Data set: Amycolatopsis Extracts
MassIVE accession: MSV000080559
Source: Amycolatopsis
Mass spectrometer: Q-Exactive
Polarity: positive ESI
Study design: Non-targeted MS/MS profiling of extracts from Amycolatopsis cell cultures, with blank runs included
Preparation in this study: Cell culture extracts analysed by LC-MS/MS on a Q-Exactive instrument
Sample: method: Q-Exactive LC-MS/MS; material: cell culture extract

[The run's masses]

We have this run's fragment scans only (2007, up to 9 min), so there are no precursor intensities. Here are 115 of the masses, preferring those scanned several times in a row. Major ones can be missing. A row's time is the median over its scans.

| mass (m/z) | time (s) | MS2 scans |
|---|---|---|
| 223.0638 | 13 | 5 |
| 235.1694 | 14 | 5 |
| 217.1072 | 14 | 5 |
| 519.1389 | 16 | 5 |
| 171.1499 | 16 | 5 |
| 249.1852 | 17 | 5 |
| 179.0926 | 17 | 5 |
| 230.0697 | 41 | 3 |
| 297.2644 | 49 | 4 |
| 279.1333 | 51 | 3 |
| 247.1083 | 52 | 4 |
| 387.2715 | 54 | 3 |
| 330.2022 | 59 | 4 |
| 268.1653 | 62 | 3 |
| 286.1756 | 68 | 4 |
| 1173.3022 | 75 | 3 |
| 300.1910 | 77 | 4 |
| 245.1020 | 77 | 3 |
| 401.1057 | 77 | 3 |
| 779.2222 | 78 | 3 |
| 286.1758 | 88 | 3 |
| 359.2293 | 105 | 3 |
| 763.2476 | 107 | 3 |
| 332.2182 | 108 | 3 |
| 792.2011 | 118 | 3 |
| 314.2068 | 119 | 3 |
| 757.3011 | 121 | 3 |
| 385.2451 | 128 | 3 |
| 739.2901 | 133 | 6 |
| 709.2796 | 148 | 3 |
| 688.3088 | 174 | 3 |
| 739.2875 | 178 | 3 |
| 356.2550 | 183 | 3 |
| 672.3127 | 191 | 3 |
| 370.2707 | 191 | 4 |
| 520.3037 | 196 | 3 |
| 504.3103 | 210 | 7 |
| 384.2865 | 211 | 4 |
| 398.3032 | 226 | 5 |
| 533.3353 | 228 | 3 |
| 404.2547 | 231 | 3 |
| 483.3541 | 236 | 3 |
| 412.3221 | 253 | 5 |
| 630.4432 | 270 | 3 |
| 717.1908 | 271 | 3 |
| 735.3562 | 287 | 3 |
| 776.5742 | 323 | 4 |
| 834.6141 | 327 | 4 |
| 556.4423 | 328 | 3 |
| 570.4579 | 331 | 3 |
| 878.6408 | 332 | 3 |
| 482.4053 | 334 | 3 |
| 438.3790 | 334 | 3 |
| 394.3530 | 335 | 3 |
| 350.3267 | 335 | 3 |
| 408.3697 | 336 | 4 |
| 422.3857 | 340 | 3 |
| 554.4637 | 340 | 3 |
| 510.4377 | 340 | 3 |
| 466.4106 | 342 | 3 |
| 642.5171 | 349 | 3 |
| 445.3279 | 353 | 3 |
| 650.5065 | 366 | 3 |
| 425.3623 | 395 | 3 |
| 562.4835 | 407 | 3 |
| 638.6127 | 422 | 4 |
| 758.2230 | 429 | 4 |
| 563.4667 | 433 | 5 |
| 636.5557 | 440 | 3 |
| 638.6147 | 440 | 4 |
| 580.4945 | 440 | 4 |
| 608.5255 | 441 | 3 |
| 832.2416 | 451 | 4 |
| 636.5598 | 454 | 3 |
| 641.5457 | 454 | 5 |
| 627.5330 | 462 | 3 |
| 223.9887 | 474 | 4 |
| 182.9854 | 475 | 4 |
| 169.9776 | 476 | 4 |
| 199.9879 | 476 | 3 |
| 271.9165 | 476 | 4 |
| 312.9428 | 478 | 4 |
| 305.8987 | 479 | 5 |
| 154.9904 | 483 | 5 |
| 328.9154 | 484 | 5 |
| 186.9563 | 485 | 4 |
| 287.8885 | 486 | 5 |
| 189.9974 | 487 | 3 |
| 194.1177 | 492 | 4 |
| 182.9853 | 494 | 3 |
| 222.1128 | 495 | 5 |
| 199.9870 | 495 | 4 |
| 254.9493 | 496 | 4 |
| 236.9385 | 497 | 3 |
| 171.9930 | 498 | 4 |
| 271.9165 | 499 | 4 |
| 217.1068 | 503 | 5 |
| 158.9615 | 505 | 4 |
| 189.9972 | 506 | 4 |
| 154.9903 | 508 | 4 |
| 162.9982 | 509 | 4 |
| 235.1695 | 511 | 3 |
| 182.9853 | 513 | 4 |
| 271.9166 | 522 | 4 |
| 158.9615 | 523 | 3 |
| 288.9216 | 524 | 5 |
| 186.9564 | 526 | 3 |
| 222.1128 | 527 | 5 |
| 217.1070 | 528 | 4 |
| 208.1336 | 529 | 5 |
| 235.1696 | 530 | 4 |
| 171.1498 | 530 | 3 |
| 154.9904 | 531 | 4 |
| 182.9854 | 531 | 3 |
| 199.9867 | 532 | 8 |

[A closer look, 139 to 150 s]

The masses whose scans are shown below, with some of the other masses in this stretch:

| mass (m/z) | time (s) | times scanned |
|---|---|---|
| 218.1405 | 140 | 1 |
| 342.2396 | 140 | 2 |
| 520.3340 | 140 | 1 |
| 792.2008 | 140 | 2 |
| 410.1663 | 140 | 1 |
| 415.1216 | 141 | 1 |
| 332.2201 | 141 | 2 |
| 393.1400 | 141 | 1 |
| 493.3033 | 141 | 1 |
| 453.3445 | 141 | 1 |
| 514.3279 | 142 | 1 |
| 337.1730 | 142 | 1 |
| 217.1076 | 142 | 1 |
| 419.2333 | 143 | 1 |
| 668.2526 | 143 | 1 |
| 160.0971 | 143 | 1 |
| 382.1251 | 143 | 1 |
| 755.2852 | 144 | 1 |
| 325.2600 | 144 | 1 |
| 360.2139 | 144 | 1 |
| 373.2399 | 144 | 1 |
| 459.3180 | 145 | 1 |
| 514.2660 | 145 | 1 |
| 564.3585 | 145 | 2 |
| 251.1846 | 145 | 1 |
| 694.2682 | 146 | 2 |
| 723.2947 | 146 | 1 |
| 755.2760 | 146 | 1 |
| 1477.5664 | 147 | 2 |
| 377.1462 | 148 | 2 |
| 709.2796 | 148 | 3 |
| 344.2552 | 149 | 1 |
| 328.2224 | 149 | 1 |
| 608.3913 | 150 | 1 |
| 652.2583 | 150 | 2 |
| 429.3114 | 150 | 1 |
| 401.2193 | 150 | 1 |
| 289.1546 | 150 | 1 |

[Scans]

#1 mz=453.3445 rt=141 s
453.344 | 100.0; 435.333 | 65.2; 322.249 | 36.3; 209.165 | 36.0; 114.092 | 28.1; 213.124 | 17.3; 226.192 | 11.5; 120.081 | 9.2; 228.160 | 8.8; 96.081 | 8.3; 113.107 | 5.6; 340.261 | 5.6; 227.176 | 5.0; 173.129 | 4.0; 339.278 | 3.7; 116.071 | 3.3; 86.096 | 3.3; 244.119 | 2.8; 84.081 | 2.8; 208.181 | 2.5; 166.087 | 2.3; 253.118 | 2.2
Composition C24H45N4O4+; not identified further. (p = 0.99). Class: Lactams.
Peak formulas, by exact mass: 84.081 C5H10N+ | 86.096 C5H12N+ | 96.081 C6H10N+ | 113.107 C6H13N2+ | 114.092 C6H12NO+ | 116.071 C5H10NO2+ | 120.081 C8H10N+ | 173.129 C8H17N2O2+ | 209.165 C12H21N2O+ | 213.124 C10H17N2O3+ | 226.192 C12H24N3O+ | 227.176 C12H23N2O2+ | 228.160 C12H22NO3+ | 322.249 C18H32N3O2+ | 339.278 C23H35N2+ | 340.261 C18H34N3O3+ | 435.333 C24H43N4O3+ (H2O lost) | 453.344 precursor

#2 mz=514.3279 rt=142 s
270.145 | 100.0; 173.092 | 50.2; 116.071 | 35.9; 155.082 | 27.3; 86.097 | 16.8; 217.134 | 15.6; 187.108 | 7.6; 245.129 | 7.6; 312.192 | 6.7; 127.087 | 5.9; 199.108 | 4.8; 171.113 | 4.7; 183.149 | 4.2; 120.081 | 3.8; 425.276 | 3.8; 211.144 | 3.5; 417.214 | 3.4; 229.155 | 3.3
Likely formula C29H43N3O5 ([M+H]+, ion C29H44N3O5+). (p = 0.72).
Peak formulas, by exact mass: 86.097 C5H12N+ | 116.071 C5H10NO2+ | 127.087 C6H11N2O+ | 155.082 C7H11N2O2+ | 171.113 C8H15N2O2+ | 173.092 C7H13N2O3+ | 183.149 C10H19N2O+ | 187.108 C8H15N2O3+ | 199.108 C9H15N2O3+ | 217.134 C13H17N2O+ | 245.129 C14H17N2O2+ | 270.145 C12H20N3O4+ | 312.192 C15H26N3O4+

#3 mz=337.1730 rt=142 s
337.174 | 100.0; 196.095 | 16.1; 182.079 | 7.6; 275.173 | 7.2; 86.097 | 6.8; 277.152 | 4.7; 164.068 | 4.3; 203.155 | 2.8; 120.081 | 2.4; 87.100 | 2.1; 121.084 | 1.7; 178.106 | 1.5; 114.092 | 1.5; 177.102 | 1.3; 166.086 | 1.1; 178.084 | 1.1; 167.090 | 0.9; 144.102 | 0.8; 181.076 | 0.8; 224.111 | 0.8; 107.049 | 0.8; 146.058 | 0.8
Tentative composition C15H26N2NaO5+. (p = 0.81).
Peak formulas, by exact mass: 86.097 C5H12N+ | 107.049 C7H7O+ | 114.092 C6H12NO+ | 120.081 C8H10N+ | 144.102 C7H14NO2+ | 146.058 C7H9NNaO+ | 164.068 C7H11NNaO2+ | 166.086 C9H12NO2+ | 177.102 C10H13N2O+ | 178.084 C8H13NNaO2+ | 181.076 C12H9N2+ | 182.079 C7H13NNaO3+ | 196.095 C8H15NNaO3+ | 203.155 C13H19N2+ | 275.173 C14H24N2NaO2+ (CH2O3 lost) | 277.152 C13H22N2NaO3+ (C2H4O2 lost) | 337.174 precursor

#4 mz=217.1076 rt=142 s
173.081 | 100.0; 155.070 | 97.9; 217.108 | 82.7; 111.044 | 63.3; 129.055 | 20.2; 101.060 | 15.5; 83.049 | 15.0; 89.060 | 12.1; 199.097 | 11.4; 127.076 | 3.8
[M+H]+ of C10H16O5; a weak lead is Lactone G (AA-DEG), O=C1CCCCC(=O)OCCOCCO1 or something close to it. (p = 0.63).
Peak formulas, by exact mass: 83.049 C5H7O+ | 89.060 C4H9O2+ | 101.060 C5H9O2+ | 111.044 C6H7O2+ | 129.055 C6H9O3+ (C4H8O2 lost) | 155.070 C8H11O3+ (C2H6O2 lost) | 173.081 C8H13O4+ (C2H4O lost) | 199.097 C10H15O4+ (H2O lost) | 217.108 precursor
Possible structures for C10H16O5 [M+H]+ (probability): Lactone G (AA-DEG), O=C1CCCCC(=O)OCCOCCO1 0.39 | other 0.61

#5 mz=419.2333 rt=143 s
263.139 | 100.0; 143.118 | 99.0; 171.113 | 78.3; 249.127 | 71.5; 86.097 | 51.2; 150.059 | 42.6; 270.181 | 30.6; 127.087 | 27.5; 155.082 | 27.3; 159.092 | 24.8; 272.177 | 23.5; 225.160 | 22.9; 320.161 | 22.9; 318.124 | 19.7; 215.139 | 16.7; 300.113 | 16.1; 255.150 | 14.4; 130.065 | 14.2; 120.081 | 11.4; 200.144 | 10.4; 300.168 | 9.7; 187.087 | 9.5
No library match. Ranked ion formulas (unconfirmed): C26H31N2O3+, score 0.49. By mass alone: 159.092 C10H11N2+, 130.065 C9H8N+, 120.081 C8H10N+, 86.097 C5H12N+.

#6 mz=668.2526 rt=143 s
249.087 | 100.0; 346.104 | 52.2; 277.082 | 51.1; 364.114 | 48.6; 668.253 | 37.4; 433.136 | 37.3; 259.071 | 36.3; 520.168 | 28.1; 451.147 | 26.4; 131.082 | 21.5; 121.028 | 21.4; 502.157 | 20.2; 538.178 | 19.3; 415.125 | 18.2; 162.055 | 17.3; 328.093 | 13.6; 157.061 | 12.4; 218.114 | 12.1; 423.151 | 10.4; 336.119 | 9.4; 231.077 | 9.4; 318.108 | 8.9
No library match. Ranked ion formulas (unconfirmed): C26H42N3O17+, score 0.15. By mass alone: 157.061 C6H9N2O3+, 131.082 C5H11N2O2+.

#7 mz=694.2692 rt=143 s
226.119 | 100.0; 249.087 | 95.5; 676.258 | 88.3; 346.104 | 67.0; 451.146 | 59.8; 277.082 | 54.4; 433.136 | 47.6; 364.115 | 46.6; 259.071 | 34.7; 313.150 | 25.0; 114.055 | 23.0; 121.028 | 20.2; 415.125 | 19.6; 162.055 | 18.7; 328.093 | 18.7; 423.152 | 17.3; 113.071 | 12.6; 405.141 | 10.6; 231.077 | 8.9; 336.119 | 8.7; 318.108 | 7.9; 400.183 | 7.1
Likely formula C29H39N7O13 ([M+H]+, ion C29H40N7O13+). (p = 0.85).
Peak formulas, by exact mass: 113.071 C5H9N2O+ | 114.055 C5H8NO2+ | 121.028 C7H5O2+ | 162.055 C9H8NO2+ | 226.119 C10H16N3O3+ | 231.077 C12H11N2O3+ | 259.071 C13H11N2O4+ | 277.082 C13H13N2O5+ | 676.258 C29H38N7O12+ (H2O lost)

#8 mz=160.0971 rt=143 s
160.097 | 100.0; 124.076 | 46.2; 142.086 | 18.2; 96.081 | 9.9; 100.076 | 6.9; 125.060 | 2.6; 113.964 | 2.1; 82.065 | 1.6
Likely formula C7H13NO3 ([M+H]+, ion C7H14NO3+). (p = 0.94).
Peak formulas, by exact mass: 96.081 C6H10N+ (CH2O2 + H2O lost) | 100.076 C5H10NO+ (C2H4O2 lost) | 124.076 C7H10NO+ (2 H2O lost) | 125.060 C7H9O2+ (H2O + NH3 lost) | 142.086 C7H12NO2+ (H2O lost) | 160.097 precursor

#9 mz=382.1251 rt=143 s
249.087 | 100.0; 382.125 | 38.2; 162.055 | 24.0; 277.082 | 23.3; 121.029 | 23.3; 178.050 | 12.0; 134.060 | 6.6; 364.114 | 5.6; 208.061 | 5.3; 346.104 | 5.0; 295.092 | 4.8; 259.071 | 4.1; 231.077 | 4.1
Likely formula C16H19N3O8 ([M+H]+, ion C16H20N3O8+). (p = 0.98). Class: Carboxylic acids and derivatives.
Peak formulas, by exact mass: 121.029 C7H5O2+ | 134.060 C8H8NO+ | 162.055 C9H8NO2+ | 178.050 C9H8NO3+ | 208.061 C10H10NO4+ | 231.077 C12H11N2O3+ | 249.087 C12H13N2O4+ | 259.071 C13H11N2O4+ | 277.082 C13H13N2O5+ | 295.092 C13H15N2O6+ (C3H5NO2 lost) | 346.104 C16H16N3O6+ (2 H2O lost) | 364.114 C16H18N3O7+ (H2O lost) | 382.125 precursor
Possible structures for C16H19N3O8 [M+H]+ (probability): O=C(NC(CO)C(=O)NC(CO)C(=O)O)C1COC(c2ccccc2O)=N1 (in silico) 0.16 | other 0.84

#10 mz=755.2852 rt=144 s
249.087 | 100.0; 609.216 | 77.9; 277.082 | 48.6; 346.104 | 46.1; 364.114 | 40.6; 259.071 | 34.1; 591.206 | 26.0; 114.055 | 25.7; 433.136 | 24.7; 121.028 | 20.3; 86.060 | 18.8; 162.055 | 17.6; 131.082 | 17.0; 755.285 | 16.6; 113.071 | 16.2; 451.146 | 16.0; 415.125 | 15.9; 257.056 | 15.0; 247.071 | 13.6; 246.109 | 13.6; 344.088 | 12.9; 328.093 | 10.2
Likely formula C30H42N8O15 ([M+H]+, ion C30H43N8O15+). (p = 0.78).
Peak formulas, by exact mass: 86.060 C4H8NO+ | 113.071 C5H9N2O+ | 114.055 C5H8NO2+ | 121.028 C7H5O2+ | 131.082 C5H11N2O2+ | 162.055 C9H8NO2+ | 259.071 C13H11N2O4+ | 277.082 C13H13N2O5+ | 755.285 precursor

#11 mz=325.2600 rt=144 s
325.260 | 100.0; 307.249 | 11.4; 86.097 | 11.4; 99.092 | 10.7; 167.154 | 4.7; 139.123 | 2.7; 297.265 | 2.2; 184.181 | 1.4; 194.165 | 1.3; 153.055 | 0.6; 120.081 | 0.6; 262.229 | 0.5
Likely formula C17H32N4O2 ([M+H]+, ion C17H33N4O2+). (p = 0.88).
Peak formulas, by exact mass: 86.097 C5H12N+ | 99.092 C5H11N2+ | 120.081 C8H10N+ | 139.123 C8H15N2+ | 167.154 C10H19N2+ | 184.181 C10H22N3+ | 194.165 C11H20N3+ | 262.229 C16H28N3+ (CH5NO2 lost) | 297.265 C16H33N4O+ (CO lost) | 307.249 C17H31N4O+ (H2O lost) | 325.260 precursor

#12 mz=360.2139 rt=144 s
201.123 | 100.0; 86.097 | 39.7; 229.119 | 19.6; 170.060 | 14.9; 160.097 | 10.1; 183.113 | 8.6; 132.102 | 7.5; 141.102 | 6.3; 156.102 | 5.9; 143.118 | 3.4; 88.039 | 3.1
Likely formula C16H29N3O6 ([M+H]+, ion C16H30N3O6+). (p = 0.94).
Peak formulas, by exact mass: 86.097 C5H12N+ | 132.102 C6H14NO2+ | 141.102 C7H13N2O+ | 156.102 C8H14NO2+ | 160.097 C7H14NO3+ | 170.060 C11H8NO+ | 183.113 C9H15N2O2+ | 201.123 C9H17N2O3+ | 229.119 C10H17N2O4+
Possible structures for C16H29N3O6 [M+H]+ (probability): Ile-Asp-Ile, CCC(C)C(N)C(=O)NC(CC(=O)O)C(=O)NC(C(=O)O)C(C)CC 0.13 | Leu-Asp-Ile, CCC(C)C(NC(=O)C(CC(=O)O)NC(=O)C(N)CC(C)C)C(=O)O 0.08 | Ile-Asp-Leu, CCC(C)C(N)C(=O)NC(CC(=O)O)C(=O)NC(CC(C)C)C(=O)O 0.06 | Leu-Asp-Leu, CC(C)CC(N)C(=O)NC(CC(=O)O)C(=O)NC(CC(C)C)C(=O)O 0.06 | other 0.67

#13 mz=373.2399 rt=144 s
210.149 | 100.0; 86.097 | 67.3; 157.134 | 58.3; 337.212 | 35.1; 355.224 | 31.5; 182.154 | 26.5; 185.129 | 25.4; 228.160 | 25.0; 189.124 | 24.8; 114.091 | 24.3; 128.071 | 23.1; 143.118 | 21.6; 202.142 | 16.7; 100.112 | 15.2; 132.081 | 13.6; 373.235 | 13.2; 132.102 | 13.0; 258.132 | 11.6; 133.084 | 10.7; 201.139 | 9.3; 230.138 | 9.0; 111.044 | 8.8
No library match. Formula: undetermined. By mass alone: 132.081 C9H10N+, 100.112 C6H14N+, 86.097 C5H12N+.

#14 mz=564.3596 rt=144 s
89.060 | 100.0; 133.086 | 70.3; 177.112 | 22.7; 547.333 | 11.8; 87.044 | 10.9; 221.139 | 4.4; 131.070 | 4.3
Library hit: dodecaethylene glycol; C24H50O13; [M+NH4]+; OCCOCCOCCOCCOCCOCCOCCOCCOCCOCCOCCOCCO.
Peak formulas, by exact mass: 87.044 C4H7O2+ | 89.060 C4H9O2+ (piece *CCOCCO) | 131.070 C6H11O3+ | 133.086 C6H13O3+ (piece *CCOCCOCCO) | 177.112 C8H17O4+ (piece *CCOCCOCCOCCO) | 221.139 C10H21O5+ (piece *CCOCCOCCOCCOCCO) | 547.333 C24H51O13+ (NH3 lost)

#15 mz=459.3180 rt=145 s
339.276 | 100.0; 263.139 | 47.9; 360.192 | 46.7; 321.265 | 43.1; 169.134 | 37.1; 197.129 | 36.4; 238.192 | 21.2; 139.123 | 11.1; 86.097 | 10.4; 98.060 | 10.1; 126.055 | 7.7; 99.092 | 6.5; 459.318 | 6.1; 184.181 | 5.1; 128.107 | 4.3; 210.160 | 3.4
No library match. Formula: undetermined. By mass alone: 139.123 C8H15N2+, 99.092 C5H11N2+, 86.097 C5H12N+.

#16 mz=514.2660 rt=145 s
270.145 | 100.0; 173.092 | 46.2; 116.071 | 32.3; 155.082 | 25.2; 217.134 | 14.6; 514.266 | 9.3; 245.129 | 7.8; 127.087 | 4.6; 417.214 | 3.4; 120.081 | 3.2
Likely formula C26H35N5O6 ([M+H]+, ion C26H36N5O6+). (p = 0.99).
Peak formulas, by exact mass: 116.071 C5H10NO2+ | 127.087 C6H11N2O+ | 155.082 C7H11N2O2+ | 173.092 C7H13N2O3+ | 217.134 C13H17N2O+ | 245.129 C14H17N2O2+ | 270.145 C12H20N3O4+ | 514.266 precursor
Possible structures for C26H35N5O6 [M+H]+ (probability): O=C(NC(Cc1ccccc1)C(=O)N1CCCC1C(=O)NCC(=O)N1CCCC1C(=O)O)C1CCCN1 (in silico) 0.22 | other 0.78

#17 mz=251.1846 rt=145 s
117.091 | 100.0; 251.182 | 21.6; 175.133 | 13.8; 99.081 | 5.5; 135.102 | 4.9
Likely formula C12H26O5 ([M+H]+, ion C12H27O5+). (p = 0.99). Class: Organooxygen compounds.
Peak formulas, by exact mass: 99.081 C6H11O+ | 117.091 C6H13O2+ | 135.102 C6H15O3+ | 175.133 C9H19O3+ (C3H8O2 lost)
Possible structures for C12H26O5 [M+H]+ (probability): CC(O)COCC(C)OC(C)COCC(C)O 0.29 | Tetrapropylene glycol, CC(O)COC(C)COC(C)COC(C)CO 0.18 | CC(O)COC(C)COCC(C)OCC(C)O 0.17 | 1-[2-[2-(2-hydroxypropoxy)propoxy]propoxy]propan-2-ol, CC(O)COCC(C)OCC(C)OCC(C)O 0.09 | 3-[3-[3-(3-hydroxypropoxy)propoxy]propoxy]propan-1-ol, OCCCOCCCOCCCOCCCO 0.09 | other 0.18

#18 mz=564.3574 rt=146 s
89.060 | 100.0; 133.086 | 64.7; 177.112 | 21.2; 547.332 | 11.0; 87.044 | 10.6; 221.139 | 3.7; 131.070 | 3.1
C24H50O13, seen as [M+NH4]+. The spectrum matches dodecaethylene glycol, OCCOCCOCCOCCOCCOCCOCCOCCOCCOCCOCCOCCO (MSI level 2).
Peak formulas, by exact mass: 87.044 C4H7O2+ | 89.060 C4H9O2+ (piece *CCOCCO) | 131.070 C6H11O3+ | 133.086 C6H13O3+ (piece *CCOCCOCCO) | 177.112 C8H17O4+ (piece *CCOCCOCCOCCO) | 221.139 C10H21O5+ (piece *CCOCCOCCOCCOCCO) | 547.332 C24H51O13+ (NH3 lost)

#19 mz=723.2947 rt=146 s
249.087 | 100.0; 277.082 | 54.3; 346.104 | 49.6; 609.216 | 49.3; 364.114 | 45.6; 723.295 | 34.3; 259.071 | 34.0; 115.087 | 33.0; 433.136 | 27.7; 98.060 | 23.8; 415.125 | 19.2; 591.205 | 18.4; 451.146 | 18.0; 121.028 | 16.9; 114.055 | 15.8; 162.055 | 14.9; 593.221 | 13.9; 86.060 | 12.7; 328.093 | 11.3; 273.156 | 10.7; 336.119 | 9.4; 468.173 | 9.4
Formula C29H46N4O17 ([M+H]+), rings plus double bonds: 9. No structure assigned.
Peak formulas, by exact mass: 86.060 C4H8NO+ | 98.060 C5H8NO+ | 114.055 C5H8NO2+ | 115.087 C5H11N2O+ | 121.028 C7H5O2+ | 162.055 C9H8NO2+ | 249.087 C12H13N2O4+ | 259.071 C13H11N2O4+ | 273.156 C11H21N4O4+ | 277.082 C13H13N2O5+ | 328.093 C16H14N3O5+ | 336.119 C15H18N3O6+ | 346.104 C16H16N3O6+ | 415.125 C18H23O11+ | 433.136 C18H25O12+ | 451.146 C18H27O13+ | 468.173 C18H30NO13+ | 591.205 C24H35N2O15+ | 593.221 C24H37N2O15+ | 609.216 C24H37N2O16+ | 723.295 precursor

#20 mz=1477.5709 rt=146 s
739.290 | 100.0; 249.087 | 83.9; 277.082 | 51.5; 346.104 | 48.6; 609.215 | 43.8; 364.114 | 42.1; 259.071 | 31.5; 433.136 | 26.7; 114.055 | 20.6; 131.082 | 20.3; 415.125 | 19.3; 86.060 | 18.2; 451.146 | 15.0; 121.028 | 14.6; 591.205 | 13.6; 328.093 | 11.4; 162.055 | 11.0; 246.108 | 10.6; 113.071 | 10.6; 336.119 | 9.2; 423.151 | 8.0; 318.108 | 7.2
Possibly a dimer of the ion at 739.290. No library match. Formula: undetermined. By mass alone: 131.082 C5H11N2O2+, 114.055 C5H8NO2+, 113.071 C5H9N2O+, 86.060 C4H8NO+.

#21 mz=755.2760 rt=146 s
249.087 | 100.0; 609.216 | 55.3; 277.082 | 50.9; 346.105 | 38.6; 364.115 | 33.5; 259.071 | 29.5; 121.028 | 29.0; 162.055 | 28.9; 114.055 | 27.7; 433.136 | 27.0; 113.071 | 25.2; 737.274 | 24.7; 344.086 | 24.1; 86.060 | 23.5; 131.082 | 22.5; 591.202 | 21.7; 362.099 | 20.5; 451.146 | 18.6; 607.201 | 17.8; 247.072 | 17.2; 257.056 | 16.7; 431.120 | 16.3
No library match. Formula: undetermined. Losses from the precursor: C6H10O4 to 609.216. By mass alone: 131.082 C5H11N2O2+, 114.055 C5H8NO2+, 113.071 C5H9N2O+, 86.060 C4H8NO+.

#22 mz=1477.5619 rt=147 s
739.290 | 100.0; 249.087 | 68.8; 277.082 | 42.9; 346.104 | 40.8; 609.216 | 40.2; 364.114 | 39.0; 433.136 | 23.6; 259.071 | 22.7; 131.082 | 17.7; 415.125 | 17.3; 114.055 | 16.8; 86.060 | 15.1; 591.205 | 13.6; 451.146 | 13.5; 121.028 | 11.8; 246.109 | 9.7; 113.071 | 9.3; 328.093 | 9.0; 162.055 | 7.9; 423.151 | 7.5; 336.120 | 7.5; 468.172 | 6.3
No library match. Formula: undetermined. By mass alone: 131.082 C5H11N2O2+, 114.055 C5H8NO2+, 113.071 C5H9N2O+, 86.060 C4H8NO+.

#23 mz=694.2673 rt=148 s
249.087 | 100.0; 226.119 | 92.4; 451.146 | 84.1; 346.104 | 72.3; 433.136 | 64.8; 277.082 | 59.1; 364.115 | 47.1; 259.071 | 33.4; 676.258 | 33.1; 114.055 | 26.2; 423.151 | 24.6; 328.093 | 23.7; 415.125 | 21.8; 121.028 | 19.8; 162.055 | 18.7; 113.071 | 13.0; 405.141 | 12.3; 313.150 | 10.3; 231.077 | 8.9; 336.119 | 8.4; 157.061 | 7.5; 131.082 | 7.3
Likely formula C29H39N7O13 ([M+H]+, ion C29H40N7O13+). (p = 0.85).
Peak formulas, by exact mass: 113.071 C5H9N2O+ | 114.055 C5H8NO2+ | 121.028 C7H5O2+ | 131.082 C5H11N2O2+ | 157.061 C6H9N2O3+ | 162.055 C9H8NO2+ | 226.119 C10H16N3O3+ | 231.077 C12H11N2O3+ | 249.087 C12H13N2O4+ | 259.071 C13H11N2O4+ | 277.082 C13H13N2O5+ | 676.258 C29H38N7O12+ (H2O lost)

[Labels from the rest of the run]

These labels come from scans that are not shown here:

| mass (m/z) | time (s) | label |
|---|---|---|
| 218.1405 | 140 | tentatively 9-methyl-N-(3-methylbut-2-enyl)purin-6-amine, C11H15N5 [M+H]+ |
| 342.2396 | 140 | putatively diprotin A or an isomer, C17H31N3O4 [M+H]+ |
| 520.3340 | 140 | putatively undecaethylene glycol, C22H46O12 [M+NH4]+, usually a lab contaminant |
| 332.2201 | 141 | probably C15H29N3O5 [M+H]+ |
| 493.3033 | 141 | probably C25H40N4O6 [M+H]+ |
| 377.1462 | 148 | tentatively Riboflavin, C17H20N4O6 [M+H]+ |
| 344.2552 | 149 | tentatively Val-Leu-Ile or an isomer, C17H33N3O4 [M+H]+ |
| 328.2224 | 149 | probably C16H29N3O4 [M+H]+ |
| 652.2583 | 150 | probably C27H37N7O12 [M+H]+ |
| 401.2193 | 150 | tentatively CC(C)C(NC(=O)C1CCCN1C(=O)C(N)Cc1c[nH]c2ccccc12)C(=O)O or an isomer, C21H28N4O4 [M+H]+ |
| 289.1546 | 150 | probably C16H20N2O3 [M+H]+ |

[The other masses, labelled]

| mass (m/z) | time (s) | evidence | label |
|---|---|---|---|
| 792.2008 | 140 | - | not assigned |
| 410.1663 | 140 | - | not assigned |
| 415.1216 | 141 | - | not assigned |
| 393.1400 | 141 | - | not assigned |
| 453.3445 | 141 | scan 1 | C24H45N4O4+ |
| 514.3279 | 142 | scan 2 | probably C29H43N3O5 [M+H]+ |
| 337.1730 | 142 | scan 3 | tentatively C15H26N2NaO5+ |
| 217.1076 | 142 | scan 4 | tentatively Lactone G (AA-DEG) or an isomer, C10H16O5 [M+H]+, usually a lab contaminant |
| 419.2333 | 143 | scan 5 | not assigned |
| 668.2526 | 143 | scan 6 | not assigned |
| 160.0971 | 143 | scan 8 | probably C7H13NO3 [M+H]+ |
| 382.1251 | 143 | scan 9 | probably C16H19N3O8 [M+H]+ |
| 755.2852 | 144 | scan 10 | probably C30H42N8O15 [M+H]+ |
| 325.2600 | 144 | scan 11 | probably C17H32N4O2 [M+H]+ |
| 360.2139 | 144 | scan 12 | probably C16H29N3O6 [M+H]+ |
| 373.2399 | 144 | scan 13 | not assigned |
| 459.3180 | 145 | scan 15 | not assigned |
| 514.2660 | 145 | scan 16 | probably C26H35N5O6 [M+H]+ |
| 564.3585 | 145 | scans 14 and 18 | putatively dodecaethylene glycol, C24H50O13 [M+NH4]+, usually a lab contaminant |
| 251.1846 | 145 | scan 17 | probably C12H26O5 [M+H]+ |
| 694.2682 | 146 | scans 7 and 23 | probably C29H39N7O13 [M+H]+ |
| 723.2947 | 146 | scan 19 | probably C29H46N4O17 [M+H]+ |
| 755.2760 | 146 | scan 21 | not assigned |
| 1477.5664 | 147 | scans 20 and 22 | not assigned |
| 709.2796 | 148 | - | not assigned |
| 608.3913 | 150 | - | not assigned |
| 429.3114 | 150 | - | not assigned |